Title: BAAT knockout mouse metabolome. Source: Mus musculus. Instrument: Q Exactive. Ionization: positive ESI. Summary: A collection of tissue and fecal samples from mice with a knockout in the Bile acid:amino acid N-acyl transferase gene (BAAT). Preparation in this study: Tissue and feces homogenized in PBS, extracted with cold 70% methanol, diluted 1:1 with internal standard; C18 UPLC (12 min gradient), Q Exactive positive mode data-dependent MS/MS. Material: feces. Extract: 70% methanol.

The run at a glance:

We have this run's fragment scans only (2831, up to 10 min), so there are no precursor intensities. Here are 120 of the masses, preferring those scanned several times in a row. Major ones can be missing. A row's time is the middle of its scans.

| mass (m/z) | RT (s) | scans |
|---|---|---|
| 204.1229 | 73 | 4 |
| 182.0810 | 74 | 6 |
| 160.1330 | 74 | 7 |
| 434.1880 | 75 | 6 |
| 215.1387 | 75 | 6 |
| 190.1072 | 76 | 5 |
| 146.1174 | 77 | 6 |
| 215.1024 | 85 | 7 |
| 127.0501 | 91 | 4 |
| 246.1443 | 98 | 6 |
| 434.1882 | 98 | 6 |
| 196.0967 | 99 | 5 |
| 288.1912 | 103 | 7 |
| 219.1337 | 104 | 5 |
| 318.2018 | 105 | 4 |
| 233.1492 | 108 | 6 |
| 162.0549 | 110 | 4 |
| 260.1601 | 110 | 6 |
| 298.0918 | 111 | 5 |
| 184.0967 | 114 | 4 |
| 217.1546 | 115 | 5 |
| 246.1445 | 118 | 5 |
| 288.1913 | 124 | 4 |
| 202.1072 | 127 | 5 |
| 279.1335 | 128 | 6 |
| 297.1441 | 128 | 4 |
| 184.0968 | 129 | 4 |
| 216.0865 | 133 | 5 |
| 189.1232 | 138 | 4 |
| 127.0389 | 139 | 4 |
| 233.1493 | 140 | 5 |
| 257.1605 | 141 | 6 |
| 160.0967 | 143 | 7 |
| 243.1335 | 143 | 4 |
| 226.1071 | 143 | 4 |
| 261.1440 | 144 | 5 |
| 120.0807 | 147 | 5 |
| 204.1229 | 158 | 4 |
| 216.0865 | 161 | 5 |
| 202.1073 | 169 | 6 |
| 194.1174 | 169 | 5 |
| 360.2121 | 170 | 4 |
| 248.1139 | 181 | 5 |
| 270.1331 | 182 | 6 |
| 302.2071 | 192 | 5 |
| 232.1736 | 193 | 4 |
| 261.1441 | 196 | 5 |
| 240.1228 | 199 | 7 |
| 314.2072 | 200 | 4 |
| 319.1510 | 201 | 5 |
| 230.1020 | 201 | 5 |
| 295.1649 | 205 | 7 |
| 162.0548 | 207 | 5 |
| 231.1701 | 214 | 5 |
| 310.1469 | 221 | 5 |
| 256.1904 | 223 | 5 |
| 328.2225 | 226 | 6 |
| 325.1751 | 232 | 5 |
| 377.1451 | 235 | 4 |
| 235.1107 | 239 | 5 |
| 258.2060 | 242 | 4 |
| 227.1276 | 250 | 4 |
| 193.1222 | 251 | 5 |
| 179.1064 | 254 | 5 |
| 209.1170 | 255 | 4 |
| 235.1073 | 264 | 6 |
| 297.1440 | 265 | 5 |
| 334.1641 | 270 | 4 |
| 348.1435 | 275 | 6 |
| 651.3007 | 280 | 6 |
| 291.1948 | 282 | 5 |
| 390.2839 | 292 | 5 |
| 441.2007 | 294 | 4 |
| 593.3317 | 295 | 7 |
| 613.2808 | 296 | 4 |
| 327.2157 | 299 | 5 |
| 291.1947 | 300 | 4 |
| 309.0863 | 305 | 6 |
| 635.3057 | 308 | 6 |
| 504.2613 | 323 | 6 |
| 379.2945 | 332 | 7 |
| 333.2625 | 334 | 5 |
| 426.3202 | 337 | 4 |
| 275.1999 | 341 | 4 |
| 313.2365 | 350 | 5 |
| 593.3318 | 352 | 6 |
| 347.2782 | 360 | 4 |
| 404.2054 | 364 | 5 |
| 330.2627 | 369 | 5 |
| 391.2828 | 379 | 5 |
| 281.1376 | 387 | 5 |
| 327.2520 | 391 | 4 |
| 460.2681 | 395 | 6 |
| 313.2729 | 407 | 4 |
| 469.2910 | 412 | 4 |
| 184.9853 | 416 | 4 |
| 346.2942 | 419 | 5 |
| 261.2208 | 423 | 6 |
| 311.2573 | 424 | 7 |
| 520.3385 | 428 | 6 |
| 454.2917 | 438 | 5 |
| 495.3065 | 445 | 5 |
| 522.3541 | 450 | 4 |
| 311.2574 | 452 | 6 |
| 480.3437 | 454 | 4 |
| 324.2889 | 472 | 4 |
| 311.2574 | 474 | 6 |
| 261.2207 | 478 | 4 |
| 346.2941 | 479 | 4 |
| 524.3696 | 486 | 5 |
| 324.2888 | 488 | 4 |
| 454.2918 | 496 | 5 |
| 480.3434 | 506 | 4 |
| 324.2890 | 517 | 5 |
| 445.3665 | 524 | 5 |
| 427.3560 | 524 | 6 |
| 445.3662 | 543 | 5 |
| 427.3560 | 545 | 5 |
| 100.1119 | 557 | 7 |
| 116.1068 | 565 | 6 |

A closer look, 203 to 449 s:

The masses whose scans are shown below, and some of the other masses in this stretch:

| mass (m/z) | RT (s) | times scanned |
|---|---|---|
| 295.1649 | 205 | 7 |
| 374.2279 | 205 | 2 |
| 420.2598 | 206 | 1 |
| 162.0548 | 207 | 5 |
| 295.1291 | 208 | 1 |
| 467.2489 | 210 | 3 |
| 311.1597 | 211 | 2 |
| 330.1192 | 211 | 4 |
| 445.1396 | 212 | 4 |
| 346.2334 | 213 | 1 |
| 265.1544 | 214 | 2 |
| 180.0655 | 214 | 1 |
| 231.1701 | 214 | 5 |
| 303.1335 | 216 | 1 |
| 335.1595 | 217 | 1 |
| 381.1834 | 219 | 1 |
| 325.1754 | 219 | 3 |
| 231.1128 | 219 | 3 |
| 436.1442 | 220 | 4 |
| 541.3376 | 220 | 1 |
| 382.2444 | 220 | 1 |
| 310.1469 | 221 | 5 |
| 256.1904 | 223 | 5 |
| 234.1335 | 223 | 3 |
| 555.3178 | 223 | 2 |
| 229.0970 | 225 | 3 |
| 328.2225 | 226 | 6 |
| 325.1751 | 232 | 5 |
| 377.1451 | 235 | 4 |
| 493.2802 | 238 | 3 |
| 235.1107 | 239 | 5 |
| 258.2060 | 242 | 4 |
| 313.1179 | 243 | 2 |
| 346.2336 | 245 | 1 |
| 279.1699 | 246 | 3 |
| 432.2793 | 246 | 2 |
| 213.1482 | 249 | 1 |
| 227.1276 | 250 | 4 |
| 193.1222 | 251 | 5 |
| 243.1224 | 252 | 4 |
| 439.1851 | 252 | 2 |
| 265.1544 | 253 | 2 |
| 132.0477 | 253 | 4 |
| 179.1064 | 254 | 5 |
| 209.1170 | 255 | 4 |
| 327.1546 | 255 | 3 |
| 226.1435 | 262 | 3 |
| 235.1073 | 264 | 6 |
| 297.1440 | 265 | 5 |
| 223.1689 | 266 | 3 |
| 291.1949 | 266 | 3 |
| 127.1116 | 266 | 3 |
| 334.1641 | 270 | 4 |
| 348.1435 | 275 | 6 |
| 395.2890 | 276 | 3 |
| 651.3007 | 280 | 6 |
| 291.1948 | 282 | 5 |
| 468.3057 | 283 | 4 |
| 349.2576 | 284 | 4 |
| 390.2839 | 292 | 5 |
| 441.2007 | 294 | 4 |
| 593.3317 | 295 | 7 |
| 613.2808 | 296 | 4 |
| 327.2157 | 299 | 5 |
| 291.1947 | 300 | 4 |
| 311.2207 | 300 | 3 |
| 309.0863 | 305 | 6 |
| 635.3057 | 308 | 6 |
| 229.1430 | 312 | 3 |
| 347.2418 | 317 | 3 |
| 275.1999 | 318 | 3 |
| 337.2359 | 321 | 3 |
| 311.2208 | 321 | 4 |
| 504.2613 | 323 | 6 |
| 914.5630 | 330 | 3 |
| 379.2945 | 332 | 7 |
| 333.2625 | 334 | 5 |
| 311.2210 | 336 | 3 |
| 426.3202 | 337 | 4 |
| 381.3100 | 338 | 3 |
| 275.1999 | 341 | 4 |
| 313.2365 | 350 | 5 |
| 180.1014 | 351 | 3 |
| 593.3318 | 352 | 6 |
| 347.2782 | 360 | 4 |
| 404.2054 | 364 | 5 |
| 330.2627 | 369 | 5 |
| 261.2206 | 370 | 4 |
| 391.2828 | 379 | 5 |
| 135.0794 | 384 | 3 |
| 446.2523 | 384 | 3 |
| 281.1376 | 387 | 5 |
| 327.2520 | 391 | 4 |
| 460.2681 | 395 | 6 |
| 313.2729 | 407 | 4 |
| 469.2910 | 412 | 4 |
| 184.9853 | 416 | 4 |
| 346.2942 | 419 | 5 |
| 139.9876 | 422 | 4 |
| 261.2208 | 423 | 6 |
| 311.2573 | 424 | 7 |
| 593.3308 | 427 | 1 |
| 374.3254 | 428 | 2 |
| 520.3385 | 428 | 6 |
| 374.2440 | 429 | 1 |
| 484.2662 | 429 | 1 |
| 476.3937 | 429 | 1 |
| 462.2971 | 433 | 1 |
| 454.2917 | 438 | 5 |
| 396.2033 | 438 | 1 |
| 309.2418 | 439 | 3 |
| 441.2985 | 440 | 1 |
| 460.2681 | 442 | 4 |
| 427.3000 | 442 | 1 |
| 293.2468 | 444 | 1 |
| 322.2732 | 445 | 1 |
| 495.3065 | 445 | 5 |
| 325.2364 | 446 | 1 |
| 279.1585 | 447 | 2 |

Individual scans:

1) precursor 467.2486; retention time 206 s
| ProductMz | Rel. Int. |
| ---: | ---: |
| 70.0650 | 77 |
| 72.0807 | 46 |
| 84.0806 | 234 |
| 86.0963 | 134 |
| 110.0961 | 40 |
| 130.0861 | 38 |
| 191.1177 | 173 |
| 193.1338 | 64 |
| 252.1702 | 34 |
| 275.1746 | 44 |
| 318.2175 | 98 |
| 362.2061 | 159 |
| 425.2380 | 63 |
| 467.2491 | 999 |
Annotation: Ion formula probably C22H35N4O7+. Confidence 0.66. Class: Carboxylic acids and derivatives.
Peak assignments: 70.0650 C4H8N+; 72.0807 C4H10N+; 84.0806 C5H10N+; 86.0963 C5H12N+; 110.0961 C7H12N+; 130.0861 C6H12NO2+; 191.1177 C11H15N2O+; 193.1338 C11H17N2O+; 252.1702 C13H22N3O2+; 275.1746 C16H23N2O2+; 318.2175 C18H28N3O2+; 362.2061 C19H28N3O4+; 425.2380 C20H33N4O6+; 467.2491 precursor
Chance of each structure for C22H34N4O7 [M+H]+: CC(=O)NC(CCCCN=c1ccn(CCCCC(NC(C)=O)C(=O)O)c(C)c1O)C(=O)O: 0.11; not listed: 0.89

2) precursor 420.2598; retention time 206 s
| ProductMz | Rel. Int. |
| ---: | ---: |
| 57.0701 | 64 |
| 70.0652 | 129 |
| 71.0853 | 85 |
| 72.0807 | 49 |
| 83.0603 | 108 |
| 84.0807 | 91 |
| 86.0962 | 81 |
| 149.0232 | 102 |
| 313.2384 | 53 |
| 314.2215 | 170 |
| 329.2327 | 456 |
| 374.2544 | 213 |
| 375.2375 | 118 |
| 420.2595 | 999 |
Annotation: Ion formula probably C21H34N5O4+. Confidence 0.50.
Peak assignments: 57.0701 C4H9+; 70.0652 C4H8N+; 71.0853 C5H11+; 72.0807 C4H10N+; 83.0603 C4H7N2+; 84.0807 C5H10N+; 86.0962 C5H12N+; 149.0232 C8H5O3+; 313.2384 C19H29N4+; 314.2215 C19H28N3O+; 329.2327 C19H29N4O+; 374.2544 C20H32N5O2+; 375.2375 C20H31N4O3+; 420.2595 precursor

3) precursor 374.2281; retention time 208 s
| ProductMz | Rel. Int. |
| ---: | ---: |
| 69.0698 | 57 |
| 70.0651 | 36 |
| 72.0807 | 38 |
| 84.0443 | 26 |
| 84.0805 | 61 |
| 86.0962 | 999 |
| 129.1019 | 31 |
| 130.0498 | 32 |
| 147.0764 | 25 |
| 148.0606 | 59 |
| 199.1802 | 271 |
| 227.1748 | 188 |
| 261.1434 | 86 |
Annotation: [M+H]+ of C17H31N3O6; a weak lead is Ile-Ile-Glu, CCC(C)C(N)C(=O)NC(C(=O)NC(CCC(=O)O)C(=O)O)C(C)CC or something close to it. Confidence 0.51.
Peak assignments: 69.0698 C5H9+; 84.0805 C5H10N+; 86.0962 C5H12N+; 148.0606 C5H10NO4+; 199.1802 C11H23N2O+; 227.1748 C12H23N2O2+; 261.1434 C11H21N2O5+
Chance of each structure for C17H31N3O6 [M+H]+: Ile-Ile-Glu, CCC(C)C(N)C(=O)NC(C(=O)NC(CCC(=O)O)C(=O)O)C(C)CC: 0.17; Leu-Leu-Glu, CC(C)CC(N)C(=O)NC(CC(C)C)C(=O)NC(CCC(=O)O)C(=O)O: 0.10; Ile-Leu-Glu, CCC(C)C(N)C(=O)NC(CC(C)C)C(=O)NC(CCC(=O)O)C(=O)O: 0.07; Leu-Ile-Glu, CCC(C)C(NC(=O)C(N)CC(C)C)C(=O)NC(CCC(=O)O)C(=O)O: 0.05; not listed: 0.61

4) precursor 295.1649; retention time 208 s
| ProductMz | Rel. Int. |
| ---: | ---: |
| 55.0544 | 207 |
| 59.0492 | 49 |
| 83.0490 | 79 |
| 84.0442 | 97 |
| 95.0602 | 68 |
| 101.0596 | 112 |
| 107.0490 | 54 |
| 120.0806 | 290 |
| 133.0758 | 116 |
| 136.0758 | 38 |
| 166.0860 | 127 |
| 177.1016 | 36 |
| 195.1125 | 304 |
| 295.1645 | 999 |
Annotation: Ion formula probably C15H23N2O4+. Confidence 0.50.
Peak assignments: 55.0544 C4H7+; 59.0492 C3H7O+; 83.0490 C5H7O+; 84.0442 C4H6NO+; 95.0602 C5H7N2+; 101.0596 C5H9O2+; 107.0490 C7H7O+; 120.0806 C8H10N+; 133.0758 C8H9N2+; 136.0758 C8H10NO+; 166.0860 C9H12NO2+; 177.1016 C10H13N2O+; 195.1125 C10H15N2O2+; 295.1645 precursor

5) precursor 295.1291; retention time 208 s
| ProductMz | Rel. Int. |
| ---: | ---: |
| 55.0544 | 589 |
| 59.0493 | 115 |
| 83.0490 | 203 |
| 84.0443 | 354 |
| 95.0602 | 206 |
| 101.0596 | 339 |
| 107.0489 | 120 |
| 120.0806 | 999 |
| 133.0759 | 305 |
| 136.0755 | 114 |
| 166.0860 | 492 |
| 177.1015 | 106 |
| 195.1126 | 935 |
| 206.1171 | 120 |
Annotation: [M+H]+ of C14H18N2O5; best candidate, uncertain: Glutamylphenylalanine, NC(CCC(=O)NC(Cc1ccccc1)C(=O)O)C(=O)O. Confidence 0.58. Class: Carboxylic acids and derivatives.
Peak assignments: 55.0544 C4H7+; 59.0493 C3H7O+; 83.0490 C5H7O+; 84.0443 C4H6NO+; 95.0602 C5H7N2+; 101.0596 C5H9O2+; 107.0489 C7H7O+; 120.0806 C8H10N+; 133.0759 C8H9N2+; 136.0755 C8H10NO+; 166.0860 C9H12NO2+; 177.1015 C10H13N2O+; 195.1126 C10H15N2O2+; 206.1171 C12H16NO2+
Chance of each structure for C14H18N2O5 [M+H]+: Glutamylphenylalanine, NC(CCC(=O)NC(Cc1ccccc1)C(=O)O)C(=O)O: 0.58; not listed: 0.42

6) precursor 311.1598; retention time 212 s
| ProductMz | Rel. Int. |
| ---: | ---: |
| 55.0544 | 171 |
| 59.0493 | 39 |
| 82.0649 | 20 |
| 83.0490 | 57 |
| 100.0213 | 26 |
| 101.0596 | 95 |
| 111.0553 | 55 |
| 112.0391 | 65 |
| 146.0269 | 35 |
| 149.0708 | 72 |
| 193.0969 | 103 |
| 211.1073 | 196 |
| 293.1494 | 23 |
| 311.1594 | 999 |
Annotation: Likely formula C15H22N2O5 ([M+H]+, ion C15H23N2O5+). Confidence 0.87. Class: Carboxylic acids and derivatives. A better scan would help confirm this.
Peak assignments: 55.0544 C4H7+; 59.0493 C3H7O+; 82.0649 C5H8N+; 83.0490 C5H7O+; 101.0596 C5H9O2+; 111.0553 C5H7N2O+; 112.0391 C5H6NO2+; 149.0708 C8H9N2O+; 193.0969 C10H13N2O2+; 211.1073 C10H15N2O3+; 293.1494 C15H21N2O4+; 311.1594 precursor

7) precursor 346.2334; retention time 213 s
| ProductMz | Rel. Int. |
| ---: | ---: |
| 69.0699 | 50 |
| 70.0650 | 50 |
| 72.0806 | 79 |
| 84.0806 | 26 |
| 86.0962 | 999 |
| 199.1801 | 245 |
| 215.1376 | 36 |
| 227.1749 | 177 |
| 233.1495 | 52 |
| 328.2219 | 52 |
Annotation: [M+H]+ of C16H31N3O5; a weak lead is Leu-Leu-Thr, CC(C)CC(N)C(=O)NC(CC(C)C)C(=O)NC(C(=O)O)C(C)O or something close to it. Confidence 0.51. Class: Polypeptides.
Peak assignments: 69.0699 C5H9+; 70.0650 C4H8N+; 72.0806 C4H10N+; 86.0962 C5H12N+; 199.1801 C11H23N2O+; 227.1749 C12H23N2O2+; 233.1495 C10H21N2O4+; 328.2219 C16H30N3O4+

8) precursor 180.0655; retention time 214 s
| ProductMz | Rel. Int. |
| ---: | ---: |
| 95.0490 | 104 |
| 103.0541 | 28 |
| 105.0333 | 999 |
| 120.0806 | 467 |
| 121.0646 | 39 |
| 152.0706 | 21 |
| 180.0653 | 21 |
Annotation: Likely Hippuric acid, O=C(O)CNC(=O)c1ccccc1 (C9H9NO3, [M+H]+). Confidence 0.74. Class: Benzene and substituted derivatives.
Peak assignments: 95.0490 C6H7O+; 105.0333 C7H5O+ benzoyl; 180.0653 precursor
Chance of each structure for C9H9NO3 [M+H]+: Hippuric acid, O=C(O)CNC(=O)c1ccccc1: 0.74; not listed: 0.26

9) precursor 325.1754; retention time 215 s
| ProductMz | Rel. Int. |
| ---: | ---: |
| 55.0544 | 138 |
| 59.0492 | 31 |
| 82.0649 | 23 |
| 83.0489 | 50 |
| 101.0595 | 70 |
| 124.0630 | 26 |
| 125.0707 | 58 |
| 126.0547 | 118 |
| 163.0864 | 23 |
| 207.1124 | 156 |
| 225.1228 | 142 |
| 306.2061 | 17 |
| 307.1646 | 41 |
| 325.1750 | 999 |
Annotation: Neutral losses: H2O to 307.1646. Tentative formulas, best first: C16H25N2O5+, score 0.90. Top candidate: [M+H]+ of C16H24N2O5. If C16H25N2O5+: fragment formulas: 307.1646 C16H23N2O4+, 225.1228 C11H17N2O3+, 207.1124 C11H15N2O2+, 163.0864 C9H11N2O+, 126.0547 C6H8NO2+, 125.0707 C6H9N2O+, 101.0595 C5H9O2+, 83.0489 C5H7O+, 82.0649 C5H8N+, 59.0492 C3H7O+, 55.0544 C4H7+.

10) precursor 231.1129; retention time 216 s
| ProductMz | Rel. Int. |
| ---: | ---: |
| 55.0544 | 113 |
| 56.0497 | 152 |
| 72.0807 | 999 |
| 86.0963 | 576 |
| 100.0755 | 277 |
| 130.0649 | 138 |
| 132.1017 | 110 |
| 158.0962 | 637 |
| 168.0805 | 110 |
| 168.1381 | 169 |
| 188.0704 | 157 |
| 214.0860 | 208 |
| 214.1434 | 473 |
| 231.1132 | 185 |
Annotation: Likely Tetrahydroharman-3-carboxylic acid, CC1NC(C(=O)O)Cc2c1[nH]c1ccccc21 (C13H14N2O2, [M+H]+). Confidence 0.80. Class: Harmala alkaloids.
Peak assignments: 55.0544 C4H7+; 56.0497 C3H6N+; 72.0807 C4H10N+; 100.0755 C5H10NO+; 130.0649 C9H8N+ indolylmethyl (quinolinium); 158.0962 C11H12N+; 168.0805 C12H10N+; 188.0704 C11H10NO2+; 214.0860 C13H12NO2+; 231.1132 precursor
Chance of each structure for C13H14N2O2 [M+H]+: Tetrahydroharman-3-carboxylic acid, CC1NC(C(=O)O)Cc2c1[nH]c1ccccc21: 0.80; CC1c2c([nH]c3ccccc23)CNC1C(=O)O: 0.03; not listed: 0.17

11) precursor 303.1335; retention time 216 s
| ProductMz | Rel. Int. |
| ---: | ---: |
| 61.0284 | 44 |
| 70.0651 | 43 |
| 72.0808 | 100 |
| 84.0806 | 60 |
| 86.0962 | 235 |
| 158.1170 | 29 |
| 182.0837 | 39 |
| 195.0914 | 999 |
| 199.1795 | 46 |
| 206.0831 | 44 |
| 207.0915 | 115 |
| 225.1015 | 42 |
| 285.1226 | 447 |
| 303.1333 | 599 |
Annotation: [M+H]+ of C16H18N2O4; best candidate, uncertain: Aspergillspin B, OCC(O)C(O)CC(O)c1nccc2c1[nH]c1ccccc12. Confidence 0.69. Class: Harmala alkaloids.
Peak assignments: 61.0284 C2H5O2+; 70.0651 C4H8N+; 72.0808 C4H10N+; 84.0806 C5H10N+; 86.0962 C5H12N+; 195.0914 C13H11N2+; 207.0915 C14H11N2+; 225.1015 C14H13N2O+; 285.1226 C16H17N2O3+; 303.1333 precursor
Chance of each structure for C16H18N2O4 [M+H]+: Aspergillspin B, OCC(O)C(O)CC(O)c1nccc2c1[nH]c1ccccc12: 0.69; not listed: 0.31

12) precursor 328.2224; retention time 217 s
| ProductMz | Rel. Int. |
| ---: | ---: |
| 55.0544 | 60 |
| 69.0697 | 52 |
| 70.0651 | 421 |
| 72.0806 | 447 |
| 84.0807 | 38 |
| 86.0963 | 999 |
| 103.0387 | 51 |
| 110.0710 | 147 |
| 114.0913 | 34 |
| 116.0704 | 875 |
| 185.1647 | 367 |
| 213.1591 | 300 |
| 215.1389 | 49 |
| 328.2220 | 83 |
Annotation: Likely formula C16H29N3O4 ([M+H]+, ion C16H30N3O4+). Confidence 0.97. Class: Carboxylic acids and derivatives.
Peak assignments: 55.0544 C4H7+; 69.0697 C5H9+; 70.0651 C4H8N+; 72.0806 C4H10N+; 86.0963 C5H12N+; 103.0387 C4H7O3+; 110.0710 C5H8N3+; 116.0704 C5H10NO2+; 185.1647 C10H21N2O+; 213.1591 C11H21N2O2+; 215.1389 C10H19N2O3+; 328.2220 precursor
Chance of each structure for C16H29N3O4 [M+H]+: Ile-Val-Pro, CCC(C)C(N)C(=O)NC(C(=O)N1CCCC1C(=O)O)C(C)C: 0.10; Val-Ile-Pro, CCC(C)C(NC(=O)C(N)C(C)C)C(=O)N1CCCC1C(=O)O: 0.08; Leu-Val-Pro, CC(C)CC(N)C(=O)NC(C(=O)N1CCCC1C(=O)O)C(C)C: 0.06; Val-Leu-Pro, CC(C)CC(NC(=O)C(N)C(C)C)C(=O)N1CCCC1C(=O)O: 0.04; not listed: 0.72

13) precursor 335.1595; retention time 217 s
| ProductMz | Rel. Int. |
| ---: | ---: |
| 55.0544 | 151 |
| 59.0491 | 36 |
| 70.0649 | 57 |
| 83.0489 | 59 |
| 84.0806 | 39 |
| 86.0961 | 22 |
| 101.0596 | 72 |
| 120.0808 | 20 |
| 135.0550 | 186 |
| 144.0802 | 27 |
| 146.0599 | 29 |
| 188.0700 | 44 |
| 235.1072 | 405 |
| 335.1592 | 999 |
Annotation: Ion formula probably C17H23N2O5+. Another ion of the same compound would help confirm this. Confidence 0.63.
Peak assignments: 55.0544 C4H7+; 59.0491 C3H7O+; 70.0649 C4H8N+; 83.0489 C5H7O+; 84.0806 C5H10N+; 86.0961 C5H12N+; 101.0596 C5H9O2+; 120.0808 C8H10N+; 135.0550 C7H7N2O+; 144.0802 C10H10N+; 146.0599 C9H8NO+; 188.0700 C11H10NO2+; 235.1072 C12H15N2O3+; 335.1592 precursor

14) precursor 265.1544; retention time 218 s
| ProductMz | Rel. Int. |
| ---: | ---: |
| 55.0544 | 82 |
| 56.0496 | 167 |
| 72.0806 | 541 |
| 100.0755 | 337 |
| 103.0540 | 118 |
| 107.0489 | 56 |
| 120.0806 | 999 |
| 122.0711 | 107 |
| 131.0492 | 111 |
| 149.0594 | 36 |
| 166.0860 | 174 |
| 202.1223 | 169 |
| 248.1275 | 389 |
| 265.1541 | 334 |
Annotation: Likely 2-(5-aminopentanoylamino)-3-phenylpropanoic acid, NCCCCC(=O)NC(Cc1ccccc1)C(=O)O (C14H20N2O3, [M+H]+). Confidence 0.72. Class: Carboxylic acids and derivatives.
Peak assignments: 55.0544 C4H7+; 56.0496 C3H6N+; 72.0806 C4H10N+; 100.0755 C5H10NO+; 103.0540 C8H7+; 107.0489 C7H7O+; 120.0806 C8H10N+ phenylalanine immonium; 131.0492 C9H7O+; 166.0860 C9H12NO2+; 202.1223 C13H16NO+; 248.1275 C14H18NO3+; 265.1541 precursor
Chance of each structure for C14H20N2O3 [M+H]+: 2-(5-aminopentanoylamino)-3-phenylpropanoic acid, NCCCCC(=O)NC(Cc1ccccc1)C(=O)O: 0.72; not listed: 0.28

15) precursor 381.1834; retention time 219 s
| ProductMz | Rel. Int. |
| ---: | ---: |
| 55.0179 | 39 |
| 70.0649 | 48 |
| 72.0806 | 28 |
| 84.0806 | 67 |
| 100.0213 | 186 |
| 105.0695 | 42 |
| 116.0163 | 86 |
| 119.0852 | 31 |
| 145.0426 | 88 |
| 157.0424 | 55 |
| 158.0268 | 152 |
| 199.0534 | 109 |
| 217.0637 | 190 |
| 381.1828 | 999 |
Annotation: Tentative formulas, best first: C19H29N2O4S+, score 0.70. Top candidate: [M+H]+ of C19H28N2O4S. If C19H29N2O4S+: peaks explained: 217.0637 C8H13N2O3S+, 158.0268 C6H8NO2S+, 157.0424 C6H9N2OS+, 145.0426 C5H9N2OS+, 119.0852 C9H11+, 116.0163 C4H6NOS+, 105.0695 C8H9+, 100.0213 C4H6NS+, 84.0806 C5H10N+, 72.0806 C4H10N+, 70.0649 C4H8N+, 55.0179 C3H3O+.

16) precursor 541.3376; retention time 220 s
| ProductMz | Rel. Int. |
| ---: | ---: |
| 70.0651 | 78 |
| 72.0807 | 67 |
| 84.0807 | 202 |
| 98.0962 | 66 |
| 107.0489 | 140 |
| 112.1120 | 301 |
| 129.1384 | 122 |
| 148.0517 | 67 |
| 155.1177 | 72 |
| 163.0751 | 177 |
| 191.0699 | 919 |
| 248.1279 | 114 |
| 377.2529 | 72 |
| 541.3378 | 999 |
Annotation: Likely formula C30H44N4O5 ([M+H]+, ion C30H45N4O5+). Confidence 0.88.
Peak assignments: 70.0651 C4H8N+; 72.0807 C4H10N+; 84.0807 C5H10N+; 98.0962 C6H12N+; 107.0489 C7H7O+; 112.1120 C7H14N+; 129.1384 C7H17N2+; 155.1177 C8H15N2O+; 163.0751 C10H11O2+; 191.0699 C11H11O3+; 248.1279 C14H18NO3+; 377.2529 C20H33N4O3+; 541.3378 precursor

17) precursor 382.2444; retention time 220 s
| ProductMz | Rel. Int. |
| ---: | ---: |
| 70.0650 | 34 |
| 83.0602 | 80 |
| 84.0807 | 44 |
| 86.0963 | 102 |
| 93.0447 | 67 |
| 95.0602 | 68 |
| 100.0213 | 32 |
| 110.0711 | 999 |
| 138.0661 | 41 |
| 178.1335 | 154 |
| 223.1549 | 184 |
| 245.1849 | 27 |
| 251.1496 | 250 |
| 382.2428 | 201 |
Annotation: Likely formula C18H31N5O4 ([M+H]+, ion C18H32N5O4+). Confidence 0.97. Class: Polypeptides.
Peak assignments: 83.0602 C4H7N2+; 84.0807 C5H10N+; 86.0963 C5H12N+; 93.0447 C5H5N2+; 95.0602 C5H7N2+; 110.0711 C5H8N3+; 138.0661 C6H8N3O+; 178.1335 C10H16N3+; 223.1549 C11H19N4O+; 251.1496 C12H19N4O2+; 382.2428 precursor
Chance of each structure for C18H31N5O4 [M+H]+: CC(C)CC(N)C(=O)NC(Cc1cnc[nH]1)C(=O)NC(CC(C)C)C(=O)O: 0.15; CCC(C)C(NC(=O)C(Cc1cnc[nH]1)NC(=O)C(N)CC(C)C)C(=O)O: 0.09; CCC(C)C(N)C(=O)NC(Cc1cnc[nH]1)C(=O)NC(CC(C)C)C(=O)O: 0.05; CCC(C)C(N)C(=O)NC(Cc1cnc[nH]1)C(=O)NC(C(=O)O)C(C)CC: 0.04; not listed: 0.67

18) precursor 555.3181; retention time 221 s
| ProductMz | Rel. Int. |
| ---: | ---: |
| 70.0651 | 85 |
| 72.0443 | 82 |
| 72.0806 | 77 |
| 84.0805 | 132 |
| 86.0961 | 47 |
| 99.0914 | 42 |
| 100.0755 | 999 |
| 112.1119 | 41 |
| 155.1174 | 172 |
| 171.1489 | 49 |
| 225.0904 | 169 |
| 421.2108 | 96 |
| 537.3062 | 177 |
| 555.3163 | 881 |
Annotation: Neutral losses: H2O to 537.3062. Low-mass fragments fit 155.1174 C8H15N2O+, 100.0755 C5H10NO+, 84.0805 C5H10N+, 72.0806 C4H10N+, 72.0443 C3H6NO+, 70.0651 C4H8N+.

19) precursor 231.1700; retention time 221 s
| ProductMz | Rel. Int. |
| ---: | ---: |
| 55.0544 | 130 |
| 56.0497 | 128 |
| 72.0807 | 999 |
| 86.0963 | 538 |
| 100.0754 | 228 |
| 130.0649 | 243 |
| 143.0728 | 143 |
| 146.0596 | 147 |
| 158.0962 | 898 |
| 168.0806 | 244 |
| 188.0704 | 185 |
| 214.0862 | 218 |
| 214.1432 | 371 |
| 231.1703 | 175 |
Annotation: Likely formula C11H22N2O3 ([M+H]+, ion C11H23N2O3+). Confidence 0.99. Class: Carboxylic acids and derivatives.
Peak assignments: 55.0544 C4H7+; 56.0497 C3H6N+; 72.0807 C4H10N+; 86.0963 C5H12N+; 100.0754 C5H10NO+; 214.1432 C11H20NO3+; 231.1703 precursor
Chance of each structure for C11H22N2O3 [M+H]+: Valylleucine, CC(C)CC(NC(=O)C(N)C(C)C)C(=O)O: 0.20; ValylIsoleucine, CCC(C)C(NC(=O)C(N)C(C)C)C(=O)O: 0.08; 2-(5-aminopentanoylamino)-4-methylpentanoic acid, CC(C)CC(NC(=O)CCCCN)C(=O)O: 0.05; not listed: 0.67

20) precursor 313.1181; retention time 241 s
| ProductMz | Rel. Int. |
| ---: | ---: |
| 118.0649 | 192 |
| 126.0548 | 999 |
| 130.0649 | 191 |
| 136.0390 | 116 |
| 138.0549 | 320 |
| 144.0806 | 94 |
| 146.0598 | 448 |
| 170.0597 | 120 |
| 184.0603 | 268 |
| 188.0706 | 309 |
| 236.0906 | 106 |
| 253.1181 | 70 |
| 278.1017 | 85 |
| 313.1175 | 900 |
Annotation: [M+H]+ of C17H16N2O4; best candidate, uncertain: Calipyridone C, Cc1cc(O)cc(=O)n1C(Cc1c[nH]c2ccccc12)C(=O)O. Confidence 0.52.
Peak assignments: 118.0649 C8H8N+; 126.0548 C6H8NO2+; 130.0649 C9H8N+; 136.0390 C7H6NO2+; 138.0549 C7H8NO2+; 144.0806 C10H10N+; 146.0598 C9H8NO+; 170.0597 C11H8NO+; 184.0603 C8H10NO4+; 188.0706 C11H10NO2+; 236.0906 C12H14NO4+; 313.1175 precursor
Chance of each structure for C17H16N2O4 [M+H]+: Calipyridone C, Cc1cc(O)cc(=O)n1C(Cc1c[nH]c2ccccc12)C(=O)O: 0.52; not listed: 0.48

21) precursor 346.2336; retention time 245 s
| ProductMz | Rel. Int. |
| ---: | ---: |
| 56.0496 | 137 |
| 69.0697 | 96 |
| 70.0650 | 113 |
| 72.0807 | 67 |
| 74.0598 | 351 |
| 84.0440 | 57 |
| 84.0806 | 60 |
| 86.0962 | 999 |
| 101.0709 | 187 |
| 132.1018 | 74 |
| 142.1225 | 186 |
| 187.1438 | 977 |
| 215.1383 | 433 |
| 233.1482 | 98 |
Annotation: Likely formula C16H31N3O5 ([M+H]+, ion C16H32N3O5+). Confidence 0.99. Class: Polypeptides.
Peak assignments: 56.0496 C3H6N+; 69.0697 C5H9+; 70.0650 C4H8N+; 72.0807 C4H10N+; 74.0598 C3H8NO+; 84.0440 C4H6NO+; 84.0806 C5H10N+; 86.0962 C5H12N+; 101.0709 C4H9N2O+; 132.1018 C6H14NO2+; 142.1225 C8H16NO+; 187.1438 C9H19N2O2+; 215.1383 C10H19N2O3+; 233.1482 C10H21N2O4+
Chance of each structure for C16H31N3O5 [M+H]+: Thr-Ile-Ile, CCC(C)C(NC(=O)C(NC(=O)C(N)C(C)O)C(C)CC)C(=O)O: 0.13; Thr-Ile-Leu, CCC(C)C(NC(=O)C(N)C(C)O)C(=O)NC(CC(C)C)C(=O)O: 0.07; Thr-Leu-Ile, CCC(C)C(NC(=O)C(CC(C)C)NC(=O)C(N)C(C)O)C(=O)O: 0.05; not listed: 0.75

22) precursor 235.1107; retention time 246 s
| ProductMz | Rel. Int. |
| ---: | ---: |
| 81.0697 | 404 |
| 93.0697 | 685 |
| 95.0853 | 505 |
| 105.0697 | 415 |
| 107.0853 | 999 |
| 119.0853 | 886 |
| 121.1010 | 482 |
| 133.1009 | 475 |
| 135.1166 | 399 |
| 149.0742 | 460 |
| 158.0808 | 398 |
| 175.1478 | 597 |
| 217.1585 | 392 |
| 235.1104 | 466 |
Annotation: Likely formula C9H18N2O3S ([M+H]+, ion C9H19N2O3S+). A better scan would help confirm this. Confidence 0.86.
Peak assignments: 81.0697 C6H9+; 93.0697 C7H9+; 95.0853 C7H11+; 105.0697 C8H9+; 107.0853 C8H11+; 119.0853 C9H11+; 121.1010 C9H13+; 149.0742 C5H13N2OS+; 158.0808 C7H12NO3+; 235.1104 precursor
Chance of each structure for C9H18N2O3S [M+H]+: CC(O)CC(=O)NCCC(=O)NCCS (in silico): 0.10; not listed: 0.90

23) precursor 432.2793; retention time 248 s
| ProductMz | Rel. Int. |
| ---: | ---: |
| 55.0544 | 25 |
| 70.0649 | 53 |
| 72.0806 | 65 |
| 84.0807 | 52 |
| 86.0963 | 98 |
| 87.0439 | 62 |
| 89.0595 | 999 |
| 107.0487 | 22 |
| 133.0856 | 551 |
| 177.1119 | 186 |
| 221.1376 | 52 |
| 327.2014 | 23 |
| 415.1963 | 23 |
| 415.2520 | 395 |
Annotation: Likely Nonaethylene glycol, OCCOCCOCCOCCOCCOCCOCCOCCOCCO (C18H38O10, [M+NH4]+). Confidence 0.86. Class: Organooxygen compounds.
Peak assignments: 87.0439 C4H7O2+; 89.0595 C4H9O2+; 133.0856 C6H13O3+; 177.1119 C8H17O4+; 221.1376 C10H21O5+; 415.2520 C18H39O10+
Chance of each structure for C18H38O10 [M+NH4]+: Nonaethylene glycol, OCCOCCOCCOCCOCCOCCOCCOCCOCCO: 0.86; not listed: 0.14

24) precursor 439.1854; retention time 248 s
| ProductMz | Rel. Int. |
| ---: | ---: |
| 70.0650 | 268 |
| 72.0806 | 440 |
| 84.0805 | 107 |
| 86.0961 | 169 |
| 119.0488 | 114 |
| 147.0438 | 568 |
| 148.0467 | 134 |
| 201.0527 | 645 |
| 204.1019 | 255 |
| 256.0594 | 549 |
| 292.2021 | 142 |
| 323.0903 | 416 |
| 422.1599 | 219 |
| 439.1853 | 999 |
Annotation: Likely formula C24H26N2O6 ([M+H]+, ion C24H27N2O6+). A better scan would help confirm this. Confidence 0.79.
Peak assignments: 70.0650 C4H8N+; 72.0806 C4H10N+; 84.0805 C5H10N+; 86.0961 C5H12N+; 119.0488 C8H7O+; 147.0438 C9H7O2+; 204.1019 C12H14NO2+; 256.0594 C14H10NO4+; 323.0903 C19H15O5+; 422.1599 C24H24NO6+; 439.1853 precursor

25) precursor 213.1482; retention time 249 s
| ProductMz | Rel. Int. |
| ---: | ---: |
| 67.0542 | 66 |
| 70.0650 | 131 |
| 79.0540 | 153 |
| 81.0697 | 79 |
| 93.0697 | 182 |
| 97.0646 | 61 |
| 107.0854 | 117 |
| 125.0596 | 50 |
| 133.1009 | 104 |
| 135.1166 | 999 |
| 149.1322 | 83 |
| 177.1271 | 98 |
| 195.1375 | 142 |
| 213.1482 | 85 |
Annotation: Neutral losses: H2O to 195.1375. Low-mass fragments fit 149.1322 C11H17+, 135.1166 C10H15+, 125.0596 C7H9O2+, 107.0854 C8H11+, 97.0646 C6H9O+, 93.0697 C7H9+, 81.0697 C6H9+, 79.0540 C6H7+, 67.0542 C5H7+.

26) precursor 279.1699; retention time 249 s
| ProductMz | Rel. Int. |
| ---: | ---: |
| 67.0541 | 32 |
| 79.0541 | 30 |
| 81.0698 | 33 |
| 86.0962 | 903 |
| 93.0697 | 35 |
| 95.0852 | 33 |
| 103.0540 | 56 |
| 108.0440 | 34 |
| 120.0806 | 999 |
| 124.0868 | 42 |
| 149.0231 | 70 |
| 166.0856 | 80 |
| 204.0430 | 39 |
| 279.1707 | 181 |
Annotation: Likely formula C15H22N2O3 ([M+H]+, ion C15H23N2O3+). Confidence 0.93. Class: Carboxylic acids and derivatives.
Peak assignments: 86.0962 C5H12N+; 103.0540 C8H7+; 120.0806 C8H10N+; 149.0231 C8H5O3+; 166.0856 C9H12NO2+; 279.1707 precursor
Chance of each structure for C15H22N2O3 [M+H]+: H-Leu-Phe-OH, CC(C)CC(N)C(=O)NC(Cc1ccccc1)C(=O)O: 0.12; H-Phe-Leu-OH, CC(C)CC(NC(=O)C(N)Cc1ccccc1)C(=O)O: 0.06; H-Ile-Phe, CCC(C)C(N)C(=O)NC(Cc1ccccc1)C(=O)O: 0.05; Phenylalanylisoleucine, CCC(C)C(NC(=O)C(N)Cc1ccccc1)C(=O)O: 0.03; not listed: 0.74

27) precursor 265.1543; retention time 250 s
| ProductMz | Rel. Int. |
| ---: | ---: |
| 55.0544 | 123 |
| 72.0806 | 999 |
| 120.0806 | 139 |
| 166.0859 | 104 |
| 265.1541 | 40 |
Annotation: [M+H]+ of C14H20N2O3; probably Valylphenylalanine, CC(C)C(N)C(=O)NC(Cc1ccccc1)C(=O)O or a near isomer. Confidence 0.77. Class: Carboxylic acids and derivatives.
Peak assignments: 55.0544 C4H7+; 72.0806 C4H10N+; 120.0806 C8H10N+; 166.0859 C9H12NO2+; 265.1541 precursor

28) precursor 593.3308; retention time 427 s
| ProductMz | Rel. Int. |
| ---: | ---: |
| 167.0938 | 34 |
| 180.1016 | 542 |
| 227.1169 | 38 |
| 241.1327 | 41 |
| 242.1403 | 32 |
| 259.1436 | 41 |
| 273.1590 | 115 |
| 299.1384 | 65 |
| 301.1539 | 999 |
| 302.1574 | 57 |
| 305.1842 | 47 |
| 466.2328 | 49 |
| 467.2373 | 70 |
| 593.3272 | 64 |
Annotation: Likely formula C33H44N4O6 ([M+H]+, ion C33H45N4O6+). Confidence 0.86. Class: Tetrapyrroles and derivatives.
Peak assignments: 180.1016 C10H14NO2+; 241.1327 C15H17N2O+; 259.1436 C15H19N2O2+; 273.1590 C16H21N2O2+; 299.1384 C17H19N2O3+; 301.1539 C17H21N2O3+; 305.1842 C17H25N2O3+; 466.2328 C26H32N3O5+; 593.3272 precursor

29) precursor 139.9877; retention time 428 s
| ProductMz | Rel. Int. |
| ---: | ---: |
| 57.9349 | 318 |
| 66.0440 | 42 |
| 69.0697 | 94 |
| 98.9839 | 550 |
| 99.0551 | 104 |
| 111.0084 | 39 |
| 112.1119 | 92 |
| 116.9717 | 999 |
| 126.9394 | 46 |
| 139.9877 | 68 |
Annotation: Reads as inorganic or metal-containing ion. Confidence 0.80.

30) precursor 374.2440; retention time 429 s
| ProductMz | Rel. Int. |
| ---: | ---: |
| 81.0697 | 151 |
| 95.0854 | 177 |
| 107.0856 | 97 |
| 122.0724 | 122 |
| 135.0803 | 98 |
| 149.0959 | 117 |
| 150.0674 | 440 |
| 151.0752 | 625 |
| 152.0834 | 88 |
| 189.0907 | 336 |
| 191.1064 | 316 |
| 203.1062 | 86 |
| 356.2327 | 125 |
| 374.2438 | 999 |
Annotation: Neutral losses: H2O to 356.2327. Tentative formulas, best first: C21H32N3O3+, score 0.53. Top candidate: [M+H]+ of C21H31N3O3. If C21H32N3O3+: assigned ions: 356.2327 C21H30N3O2+, 203.1062 C13H15O2+, 191.1064 C12H15O2+, 189.0907 C12H13O2+, 151.0752 C9H11O2+, 149.0959 C10H13O+, 135.0803 C9H11O+, 107.0856 C8H11+, 95.0854 C7H11+, 81.0697 C6H9+.

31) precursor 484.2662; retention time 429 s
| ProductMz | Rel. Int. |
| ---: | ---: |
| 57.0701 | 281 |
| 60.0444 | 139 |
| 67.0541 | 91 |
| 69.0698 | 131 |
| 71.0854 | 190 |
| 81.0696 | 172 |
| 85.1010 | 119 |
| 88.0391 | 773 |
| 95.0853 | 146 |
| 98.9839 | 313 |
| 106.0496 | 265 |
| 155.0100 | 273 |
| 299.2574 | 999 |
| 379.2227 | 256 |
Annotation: Tentatively the lipid LPS 15:0 (C21H42NO9P, [M+H]+). Confidence 0.60.
Peak assignments: 57.0701 C4H9+; 60.0444 C2H6NO+; 67.0541 C5H7+; 69.0698 C5H9+; 71.0854 C5H11+; 81.0696 C6H9+; 85.1010 C6H13+; 88.0391 C3H6NO2+; 95.0853 C7H11+; 98.9839 H4O4P+; 106.0496 C3H8NO3+; 155.0100 C3H8O5P+; 299.2574 C18H35O3+; 379.2227 C18H36O6P+

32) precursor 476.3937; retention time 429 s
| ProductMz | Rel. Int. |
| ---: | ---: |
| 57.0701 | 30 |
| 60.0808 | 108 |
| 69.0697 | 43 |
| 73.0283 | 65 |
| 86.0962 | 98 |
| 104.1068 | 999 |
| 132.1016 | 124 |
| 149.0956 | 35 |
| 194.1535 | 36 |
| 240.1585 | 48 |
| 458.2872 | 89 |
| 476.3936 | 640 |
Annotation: Tentative formulas, best first: C26H54NO6+, score 0.78. If C26H54NO6+: fragment formulas: 240.1585 C13H22NO3+, 73.0283 C3H5O2+, 69.0697 C5H9+.

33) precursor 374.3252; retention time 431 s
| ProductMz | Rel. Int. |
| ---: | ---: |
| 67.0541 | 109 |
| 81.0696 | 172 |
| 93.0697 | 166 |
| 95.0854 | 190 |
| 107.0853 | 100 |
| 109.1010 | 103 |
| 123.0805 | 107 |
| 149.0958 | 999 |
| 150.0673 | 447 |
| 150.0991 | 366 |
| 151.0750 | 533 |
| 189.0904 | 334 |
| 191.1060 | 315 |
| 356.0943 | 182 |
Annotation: Ion formula probably C21H44NO4+. Confidence 0.89. Class: Carboxylic acids and derivatives. A better scan would help confirm this.
Peak assignments: 67.0541 C5H7+; 81.0696 C6H9+; 93.0697 C7H9+; 95.0854 C7H11+; 107.0853 C8H11+; 109.1010 C8H13+; 123.0805 C8H11O+; 149.0958 C10H13O+; 151.0750 C9H11O2+

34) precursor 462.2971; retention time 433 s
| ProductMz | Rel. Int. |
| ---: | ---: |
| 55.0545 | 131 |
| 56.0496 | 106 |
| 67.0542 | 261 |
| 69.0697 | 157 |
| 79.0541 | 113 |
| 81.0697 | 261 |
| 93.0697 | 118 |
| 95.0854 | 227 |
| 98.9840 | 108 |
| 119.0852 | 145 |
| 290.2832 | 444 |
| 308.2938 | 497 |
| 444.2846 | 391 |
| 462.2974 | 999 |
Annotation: Probably LPE O-18:3, C23H44NO6P, as [M+H]+. Confidence 0.82.
Peak assignments: 55.0545 C4H7+; 56.0496 C3H6N+; 67.0542 C5H7+; 69.0697 C5H9+; 79.0541 C6H7+; 81.0697 C6H9+; 93.0697 C7H9+; 95.0854 C7H11+; 98.9840 H4O4P+; 119.0852 C9H11+; 290.2832 C20H36N+; 308.2938 C20H38NO+; 444.2846 C23H43NO5P+; 462.2974 precursor

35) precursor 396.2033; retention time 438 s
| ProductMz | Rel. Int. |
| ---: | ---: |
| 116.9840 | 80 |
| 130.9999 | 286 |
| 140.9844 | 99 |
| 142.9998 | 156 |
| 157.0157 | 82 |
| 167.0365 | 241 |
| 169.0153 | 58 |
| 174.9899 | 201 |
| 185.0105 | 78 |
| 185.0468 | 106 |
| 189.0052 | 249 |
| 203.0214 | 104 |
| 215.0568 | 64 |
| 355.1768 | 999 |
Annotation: Reads as metal adduct ion. Confidence 0.59.

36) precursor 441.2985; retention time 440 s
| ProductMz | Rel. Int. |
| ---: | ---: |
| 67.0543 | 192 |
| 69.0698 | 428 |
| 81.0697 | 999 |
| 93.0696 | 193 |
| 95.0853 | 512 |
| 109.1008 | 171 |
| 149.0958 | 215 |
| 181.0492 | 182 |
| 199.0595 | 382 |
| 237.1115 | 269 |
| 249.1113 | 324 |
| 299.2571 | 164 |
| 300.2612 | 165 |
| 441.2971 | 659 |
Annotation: Likely formula C28H40O4 ([M+H]+, ion C28H41O4+). Confidence 0.88.
Peak assignments: 67.0543 C5H7+; 69.0698 C5H9+; 81.0697 C6H9+; 93.0696 C7H9+; 95.0853 C7H11+; 109.1008 C8H13+; 149.0958 C10H13O+; 181.0492 C9H9O4+; 237.1115 C13H17O4+; 249.1113 C14H17O4+; 299.2571 C18H35O3+; 441.2971 precursor
Chance of each structure for C28H40O4 [M+H]+: CC(C)=CCCC(C)=CCC1(CC=C(C)C)C(=O)C(CC=C(C)C)=C(O)C(C(=O)O)=C1C: 0.05; CC(=O)C1=C(O)C2(CC=C(C)C)CC(CC=C(C)C)C(C)(C)C(CC=C(C)C)(C1=O)C2=O: 0.04; CC(C)=CCC(=O)C1=C(O)C2(C)CC(CC=C(C)C)C(C)(C)C(CC=C(C)C)(C1=O)C2=O: 0.04; CC(=O)c1c(O)cc(OCC=C(C)CCC=C(C)C)c(CC=C(C)CCC=C(C)C)c1O: 0.03; not listed: 0.84

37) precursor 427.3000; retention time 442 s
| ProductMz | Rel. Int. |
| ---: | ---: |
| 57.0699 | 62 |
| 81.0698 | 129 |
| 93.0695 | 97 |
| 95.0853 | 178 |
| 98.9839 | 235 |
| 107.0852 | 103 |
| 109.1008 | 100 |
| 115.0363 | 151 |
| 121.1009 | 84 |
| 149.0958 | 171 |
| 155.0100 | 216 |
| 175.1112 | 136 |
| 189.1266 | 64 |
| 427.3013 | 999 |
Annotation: Low-mass fragments fit 149.0958 C10H13O+, 121.1009 C9H13+, 109.1008 C8H13+, 107.0852 C8H11+, 95.0853 C7H11+, 93.0695 C7H9+, 81.0698 C6H9+, 57.0699 C4H9+.

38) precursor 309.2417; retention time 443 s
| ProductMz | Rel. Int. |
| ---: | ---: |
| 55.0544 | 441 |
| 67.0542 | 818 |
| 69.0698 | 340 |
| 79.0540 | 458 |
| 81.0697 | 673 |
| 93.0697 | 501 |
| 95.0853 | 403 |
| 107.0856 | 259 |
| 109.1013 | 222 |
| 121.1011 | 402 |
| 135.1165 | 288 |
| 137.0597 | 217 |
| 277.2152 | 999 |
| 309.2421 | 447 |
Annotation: Tentatively the lipid FA 18:3;O methyl ester (C19H32O3, [M+H]+). Confidence 0.64.
Peak assignments: 55.0544 C4H7+; 67.0542 C5H7+; 69.0698 C5H9+; 79.0540 C6H7+; 81.0697 C6H9+; 93.0697 C7H9+; 95.0853 C7H11+; 107.0856 C8H11+; 109.1013 C8H13+; 121.1011 C9H13+; 135.1165 C10H15+; 137.0597 C8H9O2+; 277.2152 C18H29O2+; 309.2421 precursor

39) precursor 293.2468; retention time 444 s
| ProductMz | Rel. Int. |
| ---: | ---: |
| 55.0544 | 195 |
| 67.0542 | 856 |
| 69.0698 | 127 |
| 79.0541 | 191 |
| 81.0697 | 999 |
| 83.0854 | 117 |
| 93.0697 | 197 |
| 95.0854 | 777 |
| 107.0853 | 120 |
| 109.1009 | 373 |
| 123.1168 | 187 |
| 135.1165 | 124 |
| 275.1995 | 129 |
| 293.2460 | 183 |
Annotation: Tentatively the lipid FA 18:3 methyl ester (C19H32O2, [M+H]+). Confidence 0.58.
Peak assignments: 55.0544 C4H7+; 67.0542 C5H7+; 69.0698 C5H9+; 79.0541 C6H7+; 81.0697 C6H9+; 83.0854 C6H11+; 93.0697 C7H9+; 95.0854 C7H11+; 107.0853 C8H11+; 109.1009 C8H13+; 123.1168 C9H15+; 135.1165 C10H15+; 293.2460 precursor

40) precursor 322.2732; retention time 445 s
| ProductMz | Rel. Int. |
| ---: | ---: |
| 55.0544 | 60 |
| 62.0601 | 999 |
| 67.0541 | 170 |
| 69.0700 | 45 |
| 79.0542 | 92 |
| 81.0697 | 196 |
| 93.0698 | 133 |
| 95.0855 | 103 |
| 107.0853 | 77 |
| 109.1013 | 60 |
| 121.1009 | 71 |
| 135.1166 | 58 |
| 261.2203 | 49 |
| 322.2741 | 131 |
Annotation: Tentatively the lipid NAE 18:3 (C20H35NO2, [M+H]+). Confidence 0.96.
Peak assignments: 55.0544 C4H7+; 62.0601 C2H8NO+; 67.0541 C5H7+; 69.0700 C5H9+; 79.0542 C6H7+; 81.0697 C6H9+; 93.0698 C7H9+; 95.0855 C7H11+; 107.0853 C8H11+; 109.1013 C8H13+; 121.1009 C9H13+; 135.1166 C10H15+; 261.2203 C18H29O+; 322.2741 precursor

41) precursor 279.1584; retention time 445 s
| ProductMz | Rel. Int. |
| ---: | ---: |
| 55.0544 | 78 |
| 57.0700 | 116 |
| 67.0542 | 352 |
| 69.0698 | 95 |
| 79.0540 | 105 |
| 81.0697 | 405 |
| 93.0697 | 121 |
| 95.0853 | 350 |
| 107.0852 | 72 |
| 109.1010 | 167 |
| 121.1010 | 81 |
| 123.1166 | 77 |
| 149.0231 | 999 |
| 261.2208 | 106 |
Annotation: [M+H]+ of C16H22O4; a weak lead is Dibutyl phthalate, CCCCOC(=O)c1ccccc1C(=O)OCCCC or something close to it. Confidence 0.66. Class: Benzene and substituted derivatives.
Peak assignments: 55.0544 C4H7+; 57.0700 C4H9+; 67.0542 C5H7+; 69.0698 C5H9+; 79.0540 C6H7+; 81.0697 C6H9+; 93.0697 C7H9+; 95.0853 C7H11+; 107.0852 C8H11+; 109.1010 C8H13+; 121.1010 C9H13+; 123.1166 C9H15+; 149.0231 C8H5O3+

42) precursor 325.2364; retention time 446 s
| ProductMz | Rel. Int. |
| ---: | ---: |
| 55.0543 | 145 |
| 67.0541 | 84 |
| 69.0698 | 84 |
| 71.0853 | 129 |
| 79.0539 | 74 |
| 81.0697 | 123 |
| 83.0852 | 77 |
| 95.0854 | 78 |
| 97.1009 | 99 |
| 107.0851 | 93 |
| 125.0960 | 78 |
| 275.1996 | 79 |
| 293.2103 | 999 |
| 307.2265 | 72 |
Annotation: Tentatively the lipid FA 18:3;O2 methyl ester (C19H32O4, [M+H]+). Confidence 0.63.
Peak assignments: 55.0543 C4H7+; 67.0541 C5H7+; 69.0698 C5H9+; 71.0853 C5H11+; 79.0539 C6H7+; 81.0697 C6H9+; 83.0852 C6H11+; 95.0854 C7H11+; 97.1009 C7H13+; 107.0851 C8H11+; 125.0960 C8H13O+; 275.1996 C18H27O2+; 293.2103 C18H29O3+; 307.2265 C19H31O3+

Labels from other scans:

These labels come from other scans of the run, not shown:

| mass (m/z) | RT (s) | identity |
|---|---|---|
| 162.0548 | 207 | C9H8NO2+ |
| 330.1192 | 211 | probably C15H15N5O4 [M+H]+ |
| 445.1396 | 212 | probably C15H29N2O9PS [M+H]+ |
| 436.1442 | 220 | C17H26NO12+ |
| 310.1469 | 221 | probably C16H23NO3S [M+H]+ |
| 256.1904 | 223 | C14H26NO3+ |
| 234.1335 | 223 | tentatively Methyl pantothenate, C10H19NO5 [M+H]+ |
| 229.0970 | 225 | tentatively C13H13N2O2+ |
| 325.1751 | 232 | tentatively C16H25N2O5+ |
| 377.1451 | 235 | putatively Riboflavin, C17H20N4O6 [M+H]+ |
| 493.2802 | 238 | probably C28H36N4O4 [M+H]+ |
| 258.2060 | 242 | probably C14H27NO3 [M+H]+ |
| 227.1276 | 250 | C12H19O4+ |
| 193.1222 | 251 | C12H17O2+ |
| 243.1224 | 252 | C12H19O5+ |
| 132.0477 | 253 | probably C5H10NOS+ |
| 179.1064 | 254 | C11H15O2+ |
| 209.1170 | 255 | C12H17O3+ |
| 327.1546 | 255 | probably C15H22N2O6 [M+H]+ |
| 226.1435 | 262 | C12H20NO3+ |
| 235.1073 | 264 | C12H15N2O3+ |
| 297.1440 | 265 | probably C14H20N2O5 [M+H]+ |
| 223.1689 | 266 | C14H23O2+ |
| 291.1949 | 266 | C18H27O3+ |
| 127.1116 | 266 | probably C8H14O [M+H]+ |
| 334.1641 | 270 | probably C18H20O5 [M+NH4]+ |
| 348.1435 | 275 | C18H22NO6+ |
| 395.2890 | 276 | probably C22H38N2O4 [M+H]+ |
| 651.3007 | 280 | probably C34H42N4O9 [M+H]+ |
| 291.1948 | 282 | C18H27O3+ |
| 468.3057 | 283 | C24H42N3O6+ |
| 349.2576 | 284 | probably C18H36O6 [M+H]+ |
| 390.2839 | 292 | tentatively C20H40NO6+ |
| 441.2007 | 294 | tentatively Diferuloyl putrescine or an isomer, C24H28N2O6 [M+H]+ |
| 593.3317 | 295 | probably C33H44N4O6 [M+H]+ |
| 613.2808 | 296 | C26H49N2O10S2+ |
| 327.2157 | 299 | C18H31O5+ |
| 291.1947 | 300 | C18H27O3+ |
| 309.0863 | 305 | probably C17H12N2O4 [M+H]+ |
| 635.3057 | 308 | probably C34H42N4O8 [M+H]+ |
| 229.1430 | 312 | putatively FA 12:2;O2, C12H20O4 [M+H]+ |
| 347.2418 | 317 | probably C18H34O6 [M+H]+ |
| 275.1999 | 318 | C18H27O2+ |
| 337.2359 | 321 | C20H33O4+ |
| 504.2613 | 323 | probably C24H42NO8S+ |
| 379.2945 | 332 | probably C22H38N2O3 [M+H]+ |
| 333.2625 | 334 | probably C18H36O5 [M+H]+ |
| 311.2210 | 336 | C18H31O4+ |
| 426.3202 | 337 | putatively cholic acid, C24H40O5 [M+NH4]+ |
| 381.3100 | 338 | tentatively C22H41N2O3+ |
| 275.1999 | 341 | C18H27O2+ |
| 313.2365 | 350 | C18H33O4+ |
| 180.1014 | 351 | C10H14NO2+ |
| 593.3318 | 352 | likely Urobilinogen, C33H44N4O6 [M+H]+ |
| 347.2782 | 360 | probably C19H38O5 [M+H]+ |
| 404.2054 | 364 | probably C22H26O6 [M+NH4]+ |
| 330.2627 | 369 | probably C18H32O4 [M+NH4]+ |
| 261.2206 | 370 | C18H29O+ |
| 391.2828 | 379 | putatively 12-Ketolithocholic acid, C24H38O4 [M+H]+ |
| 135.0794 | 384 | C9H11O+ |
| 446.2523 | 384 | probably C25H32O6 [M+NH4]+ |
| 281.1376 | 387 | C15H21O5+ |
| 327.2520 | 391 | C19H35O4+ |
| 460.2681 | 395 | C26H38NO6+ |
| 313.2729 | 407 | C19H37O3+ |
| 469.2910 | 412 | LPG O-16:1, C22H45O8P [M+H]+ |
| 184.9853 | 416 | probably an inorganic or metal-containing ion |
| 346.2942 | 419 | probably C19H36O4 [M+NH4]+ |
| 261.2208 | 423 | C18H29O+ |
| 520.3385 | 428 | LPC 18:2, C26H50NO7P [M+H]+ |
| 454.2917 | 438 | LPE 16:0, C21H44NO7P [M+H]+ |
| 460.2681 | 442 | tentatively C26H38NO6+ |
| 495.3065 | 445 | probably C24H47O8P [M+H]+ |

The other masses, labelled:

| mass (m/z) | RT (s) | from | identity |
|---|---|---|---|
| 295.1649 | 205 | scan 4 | tentatively C15H23N2O4+ |
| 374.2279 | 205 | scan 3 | tentatively Ile-Ile-Glu or an isomer, C17H31N3O6 [M+H]+ |
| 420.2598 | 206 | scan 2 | tentatively C21H34N5O4+ |
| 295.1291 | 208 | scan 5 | tentatively Glutamylphenylalanine, C14H18N2O5 [M+H]+ |
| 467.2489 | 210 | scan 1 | tentatively C22H35N4O7+ |
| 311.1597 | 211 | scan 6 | probably C15H22N2O5 [M+H]+ |
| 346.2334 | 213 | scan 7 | tentatively Leu-Leu-Thr or an isomer, C16H31N3O5 [M+H]+ |
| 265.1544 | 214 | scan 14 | likely 2-(5-aminopentanoylamino)-3-phenylpropanoic acid, C14H20N2O3 [M+H]+ |
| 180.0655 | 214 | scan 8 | likely Hippuric acid, C9H9NO3 [M+H]+ |
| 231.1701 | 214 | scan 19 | probably C11H22N2O3 [M+H]+ |
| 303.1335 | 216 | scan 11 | tentatively Aspergillspin B, C16H18N2O4 [M+H]+ |
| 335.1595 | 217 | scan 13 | tentatively C17H23N2O5+ |
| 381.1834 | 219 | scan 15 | no label |
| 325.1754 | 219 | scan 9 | no label |
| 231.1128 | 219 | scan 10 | likely Tetrahydroharman-3-carboxylic acid, C13H14N2O2 [M+H]+ |
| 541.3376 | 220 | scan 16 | probably C30H44N4O5 [M+H]+ |
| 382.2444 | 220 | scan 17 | probably C18H31N5O4 [M+H]+ |
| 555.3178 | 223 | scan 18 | no label |
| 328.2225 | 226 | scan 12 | probably C16H29N3O4 [M+H]+ |
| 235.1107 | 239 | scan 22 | probably C9H18N2O3S [M+H]+ |
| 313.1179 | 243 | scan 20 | tentatively Calipyridone C, C17H16N2O4 [M+H]+ |
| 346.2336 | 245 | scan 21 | probably C16H31N3O5 [M+H]+ |
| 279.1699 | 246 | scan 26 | probably C15H22N2O3 [M+H]+ |
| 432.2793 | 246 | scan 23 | likely Nonaethylene glycol, C18H38O10 [M+NH4]+, usually a lab contaminant |
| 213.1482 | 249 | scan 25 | no label |
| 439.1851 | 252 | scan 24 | probably C24H26N2O6 [M+H]+ |
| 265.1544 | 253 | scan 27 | likely Valylphenylalanine or an isomer, C14H20N2O3 [M+H]+ |
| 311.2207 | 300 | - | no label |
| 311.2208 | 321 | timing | probably [M+H-2H2O]+ of the molecule that gives 347.2418 (C18H34O6) |
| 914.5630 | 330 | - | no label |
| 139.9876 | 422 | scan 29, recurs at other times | probably an inorganic or metal-containing ion (perhaps background, or a peak's tail) |
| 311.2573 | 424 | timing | probably [M+H-H2O]+ of the molecule that gives 346.2942 (C19H36O4) |
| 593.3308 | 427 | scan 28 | probably C33H44N4O6 [M+H]+ |
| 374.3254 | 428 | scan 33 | tentatively C21H44NO4+ |
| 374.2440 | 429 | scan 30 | no label |
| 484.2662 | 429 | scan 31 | tentatively LPS 15:0, C21H42NO9P [M+H]+ |
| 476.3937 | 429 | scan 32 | no label |
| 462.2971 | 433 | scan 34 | likely LPE O-18:3, C23H44NO6P [M+H]+ |
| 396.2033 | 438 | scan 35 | probably a metal adduct ion |
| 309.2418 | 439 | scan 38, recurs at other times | tentatively FA 18:3;O methyl ester, C19H32O3 [M+H]+ (perhaps background, or a peak's tail) |
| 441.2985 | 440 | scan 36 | probably C28H40O4 [M+H]+ |
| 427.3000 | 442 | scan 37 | no label |
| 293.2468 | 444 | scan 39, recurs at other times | tentatively FA 18:3 methyl ester, C19H32O2 [M+H]+ (perhaps background, or a peak's tail) |
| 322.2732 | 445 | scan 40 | tentatively NAE 18:3, C20H35NO2 [M+H]+ |
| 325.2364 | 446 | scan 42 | tentatively FA 18:3;O2 methyl ester, C19H32O4 [M+H]+ |
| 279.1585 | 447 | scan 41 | tentatively Dibutyl phthalate or an isomer, C16H22O4 [M+H]+, usually a lab contaminant |

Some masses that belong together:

- At 317 s, 2 masses probably come from one molecule, C18H34O6: 347.2418 [M+H]+ and 311.2208 [M+H-2H2O]+.
- At 419 s, 2 masses probably come from one molecule, C19H36O4: 346.2942 [M+NH4]+ and 311.2573 [M+H-H2O]+.